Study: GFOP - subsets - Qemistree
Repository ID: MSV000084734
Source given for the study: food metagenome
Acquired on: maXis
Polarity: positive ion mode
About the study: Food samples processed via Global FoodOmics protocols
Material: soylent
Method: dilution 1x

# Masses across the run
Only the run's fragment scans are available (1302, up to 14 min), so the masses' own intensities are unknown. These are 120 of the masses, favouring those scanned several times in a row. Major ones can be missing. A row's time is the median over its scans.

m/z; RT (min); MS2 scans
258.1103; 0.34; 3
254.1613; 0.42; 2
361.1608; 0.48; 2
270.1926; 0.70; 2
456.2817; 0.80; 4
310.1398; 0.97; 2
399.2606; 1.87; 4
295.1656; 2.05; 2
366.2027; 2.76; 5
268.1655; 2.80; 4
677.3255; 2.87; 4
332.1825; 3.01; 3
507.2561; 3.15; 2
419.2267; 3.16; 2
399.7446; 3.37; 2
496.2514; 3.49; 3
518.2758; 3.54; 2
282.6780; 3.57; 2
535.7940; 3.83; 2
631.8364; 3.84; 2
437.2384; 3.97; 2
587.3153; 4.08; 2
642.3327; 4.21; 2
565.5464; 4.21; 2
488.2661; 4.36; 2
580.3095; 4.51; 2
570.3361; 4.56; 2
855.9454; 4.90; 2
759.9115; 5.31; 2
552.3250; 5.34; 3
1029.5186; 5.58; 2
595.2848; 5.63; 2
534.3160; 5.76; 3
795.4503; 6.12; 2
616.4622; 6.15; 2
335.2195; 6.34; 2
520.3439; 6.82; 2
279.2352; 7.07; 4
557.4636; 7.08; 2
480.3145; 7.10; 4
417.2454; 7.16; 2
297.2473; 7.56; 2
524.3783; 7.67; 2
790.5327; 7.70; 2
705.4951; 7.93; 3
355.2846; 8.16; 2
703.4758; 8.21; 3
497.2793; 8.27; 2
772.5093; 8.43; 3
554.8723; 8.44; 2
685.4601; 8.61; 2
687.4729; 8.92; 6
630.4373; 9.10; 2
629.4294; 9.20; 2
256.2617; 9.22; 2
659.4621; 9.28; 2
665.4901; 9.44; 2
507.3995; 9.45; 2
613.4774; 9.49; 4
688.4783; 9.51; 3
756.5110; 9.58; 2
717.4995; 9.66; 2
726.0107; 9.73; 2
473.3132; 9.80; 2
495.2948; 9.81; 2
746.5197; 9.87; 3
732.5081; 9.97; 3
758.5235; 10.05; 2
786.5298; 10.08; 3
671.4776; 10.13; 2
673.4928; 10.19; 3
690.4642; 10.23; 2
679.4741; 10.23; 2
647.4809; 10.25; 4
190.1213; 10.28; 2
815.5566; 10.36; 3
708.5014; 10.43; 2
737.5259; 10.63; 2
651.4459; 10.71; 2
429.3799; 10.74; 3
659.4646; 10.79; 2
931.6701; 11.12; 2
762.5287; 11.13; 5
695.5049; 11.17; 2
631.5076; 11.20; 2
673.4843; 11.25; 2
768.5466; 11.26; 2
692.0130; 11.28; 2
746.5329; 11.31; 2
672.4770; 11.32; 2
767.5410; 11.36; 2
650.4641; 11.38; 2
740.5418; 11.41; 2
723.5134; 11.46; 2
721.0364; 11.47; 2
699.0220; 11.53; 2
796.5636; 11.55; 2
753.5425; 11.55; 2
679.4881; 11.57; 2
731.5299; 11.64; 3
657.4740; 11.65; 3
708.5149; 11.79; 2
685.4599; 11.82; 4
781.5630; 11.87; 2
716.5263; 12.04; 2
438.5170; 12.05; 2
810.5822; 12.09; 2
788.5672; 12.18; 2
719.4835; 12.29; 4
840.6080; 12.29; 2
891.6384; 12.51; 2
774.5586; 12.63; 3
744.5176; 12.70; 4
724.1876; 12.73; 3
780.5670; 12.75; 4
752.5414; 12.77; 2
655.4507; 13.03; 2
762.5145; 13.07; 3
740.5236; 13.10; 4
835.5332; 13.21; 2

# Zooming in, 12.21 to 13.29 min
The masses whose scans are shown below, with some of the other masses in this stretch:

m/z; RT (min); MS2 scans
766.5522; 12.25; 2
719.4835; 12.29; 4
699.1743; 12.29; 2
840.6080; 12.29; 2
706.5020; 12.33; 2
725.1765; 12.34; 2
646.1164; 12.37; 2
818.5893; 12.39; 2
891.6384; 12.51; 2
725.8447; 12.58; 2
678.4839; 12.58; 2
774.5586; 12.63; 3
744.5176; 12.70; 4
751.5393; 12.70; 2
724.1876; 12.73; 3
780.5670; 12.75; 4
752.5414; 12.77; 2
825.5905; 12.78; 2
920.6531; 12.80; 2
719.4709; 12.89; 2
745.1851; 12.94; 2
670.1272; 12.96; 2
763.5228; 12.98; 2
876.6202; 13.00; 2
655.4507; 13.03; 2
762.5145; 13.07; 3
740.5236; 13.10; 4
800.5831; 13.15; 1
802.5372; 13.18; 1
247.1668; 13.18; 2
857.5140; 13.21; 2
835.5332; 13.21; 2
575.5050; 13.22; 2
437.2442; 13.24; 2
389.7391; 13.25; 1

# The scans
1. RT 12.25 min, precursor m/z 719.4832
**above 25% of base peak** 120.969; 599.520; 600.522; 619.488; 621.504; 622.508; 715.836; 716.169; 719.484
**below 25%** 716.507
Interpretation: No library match. Formula: undetermined. Mass differences fit H3PO4 to 621.504.

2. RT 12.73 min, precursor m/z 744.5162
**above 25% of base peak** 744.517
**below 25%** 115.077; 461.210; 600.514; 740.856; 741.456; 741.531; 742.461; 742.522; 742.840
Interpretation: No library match. Formula: undetermined. Small ions: 115.077 C6H11O2+.

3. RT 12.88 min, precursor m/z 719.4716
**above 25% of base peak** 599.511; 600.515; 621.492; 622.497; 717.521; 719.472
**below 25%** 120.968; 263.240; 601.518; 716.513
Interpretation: A weak lead: PA 36:4, C39H69O8P, [M+Na]+. (p = 0.53).
Peaks:
- 120.968: C2H2O4P+
- 263.240: C18H31O+
- 621.492: C39H66NaO4+ (loss of H3PO4)

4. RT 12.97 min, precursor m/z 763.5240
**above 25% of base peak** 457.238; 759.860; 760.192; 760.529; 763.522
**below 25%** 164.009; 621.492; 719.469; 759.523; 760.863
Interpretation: Ion formula probably C44H76O8P+. Another ion of the same compound would help confirm this.

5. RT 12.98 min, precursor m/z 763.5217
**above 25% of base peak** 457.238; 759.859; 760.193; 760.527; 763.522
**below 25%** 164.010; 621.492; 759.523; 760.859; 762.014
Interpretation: Ion formula probably C44H76O8P+. Another ion of the same compound would help confirm this.

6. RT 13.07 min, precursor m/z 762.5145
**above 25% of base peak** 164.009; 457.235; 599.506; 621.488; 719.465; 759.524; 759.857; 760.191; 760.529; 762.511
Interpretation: The ion is C41H74NNaO8P+. Another ion of the same compound would help confirm this.

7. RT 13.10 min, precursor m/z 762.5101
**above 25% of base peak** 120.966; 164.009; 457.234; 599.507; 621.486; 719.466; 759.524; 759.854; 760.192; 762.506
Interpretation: The ion is C41H74NNaO8P+. (p = 0.96). Likely class: Glycerophospholipids. Another ion of the same compound would help confirm this.
Peaks:
- 719.466: C39H69NaO8P+ (loss of C2H5N)
- 762.506: precursor

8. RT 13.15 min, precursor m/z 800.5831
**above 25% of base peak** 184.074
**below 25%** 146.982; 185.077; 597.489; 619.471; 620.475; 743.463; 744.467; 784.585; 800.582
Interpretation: [M+H]+ of PC 36:3;O, C44H82NO9P. (p = 0.95).
Peaks:
- 597.489: C32H70O7P+
- 800.582: precursor

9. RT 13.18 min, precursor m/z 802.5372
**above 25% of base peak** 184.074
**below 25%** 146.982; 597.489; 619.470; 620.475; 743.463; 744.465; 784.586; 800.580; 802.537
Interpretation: The ion is C44H78NNaO8P+. (p = 0.94). Likely class: Glycerophospholipids.
Peaks:
- 146.982: C2H5NaO4P+
- 743.463: C41H69NaO8P+ (loss of C3H9N)
- 802.537: precursor

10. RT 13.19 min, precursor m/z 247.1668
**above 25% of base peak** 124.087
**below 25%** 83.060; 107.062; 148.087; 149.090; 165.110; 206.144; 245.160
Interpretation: Ion formula probably C12H19N6+. (p = 0.74).
Peaks:
- 83.060: C4H7N2+
- 107.062: C6H7N2+
- 124.087: C6H10N3+
- 148.087: C8H10N3+ (loss of C4H9N3)

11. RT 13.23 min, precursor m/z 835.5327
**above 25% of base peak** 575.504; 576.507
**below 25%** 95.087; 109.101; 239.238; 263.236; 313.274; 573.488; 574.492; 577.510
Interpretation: C43H80O13P+; most likely C43H79O13P as [M+H]+. No structure assigned. (p = 0.93).
Peaks:
- 239.238: C16H31O+
- 263.236: C18H31O+
- 313.274: C19H37O3+
- 573.488: C37H65O4+
- 575.504: C37H67O4+

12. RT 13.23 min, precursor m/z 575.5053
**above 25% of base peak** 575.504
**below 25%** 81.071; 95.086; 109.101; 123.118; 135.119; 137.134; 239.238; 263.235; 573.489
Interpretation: Ion formula probably C37H67O4+. (p = 0.56).
Peaks:
- 81.071: C6H9+
- 95.086: C7H11+
- 109.101: C8H13+
- 123.118: C9H15+
- 137.134: C10H17+
- 239.238: C16H31O+
- 263.235: C18H31O+
- 575.504: precursor

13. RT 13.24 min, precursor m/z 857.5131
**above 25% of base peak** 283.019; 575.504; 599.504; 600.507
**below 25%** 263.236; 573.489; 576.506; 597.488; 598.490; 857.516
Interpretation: Elutes with scan 11, and together they fit one molecule, C43H79O13P, as [M+H]+ there and [M+Na]+ here. [M+Na]+ of PI 34:2, C43H79O13P. (p = 0.96)

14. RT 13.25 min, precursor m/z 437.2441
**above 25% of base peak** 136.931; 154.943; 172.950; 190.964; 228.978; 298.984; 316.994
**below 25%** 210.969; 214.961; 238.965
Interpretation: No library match. Formula: undetermined.

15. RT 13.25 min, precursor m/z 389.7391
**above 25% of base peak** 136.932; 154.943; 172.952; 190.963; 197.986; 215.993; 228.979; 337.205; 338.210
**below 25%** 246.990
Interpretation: Reads as inorganic or metal-containing ion. (p = 0.80)

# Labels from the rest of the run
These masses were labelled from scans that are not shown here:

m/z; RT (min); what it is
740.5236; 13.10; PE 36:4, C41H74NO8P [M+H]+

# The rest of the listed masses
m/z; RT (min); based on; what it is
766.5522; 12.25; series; likely an ethoxylated polymer, one of a series 44.026 Da apart in neutral mass
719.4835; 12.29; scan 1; no label
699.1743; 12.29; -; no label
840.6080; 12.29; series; likely an ethoxylated polymer, one of a series 44.026 Da apart in neutral mass
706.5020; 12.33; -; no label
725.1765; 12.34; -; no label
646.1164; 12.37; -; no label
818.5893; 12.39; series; likely an ethoxylated polymer, one of a series 44.026 Da apart in neutral mass
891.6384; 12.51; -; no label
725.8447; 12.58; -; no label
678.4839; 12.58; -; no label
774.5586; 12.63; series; likely an ethoxylated polymer, one of a series 44.026 Da apart in neutral mass
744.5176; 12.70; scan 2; no label
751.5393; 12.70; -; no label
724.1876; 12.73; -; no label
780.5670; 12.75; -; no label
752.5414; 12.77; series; likely an ethoxylated polymer, one of a series 44.026 Da apart in neutral mass
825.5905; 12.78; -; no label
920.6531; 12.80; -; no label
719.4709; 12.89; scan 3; tentatively PA 36:4, C39H69O8P [M+Na]+
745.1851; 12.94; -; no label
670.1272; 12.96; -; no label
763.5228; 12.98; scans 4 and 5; tentatively C44H76O8P+
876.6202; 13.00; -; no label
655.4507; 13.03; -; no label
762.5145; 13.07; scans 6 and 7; probably C41H74NNaO8P+
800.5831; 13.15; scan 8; PC 36:3;O, C44H82NO9P [M+H]+
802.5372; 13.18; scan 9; C44H78NNaO8P+
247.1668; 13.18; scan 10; tentatively C12H19N6+
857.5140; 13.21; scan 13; PI 34:2, C43H79O13P [M+Na]+
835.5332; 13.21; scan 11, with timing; probably [M+H]+ of the molecule that gives 857.5140 (PI 34:2)
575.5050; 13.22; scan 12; tentatively C37H67O4+
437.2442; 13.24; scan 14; no label
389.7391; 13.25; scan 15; probably an inorganic or metal-containing ion

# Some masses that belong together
- At 13.21 min, 2 masses probably come from one molecule, PI 34:2 (C43H79O13P): 857.5140 [M+Na]+ and 835.5332 [M+H]+.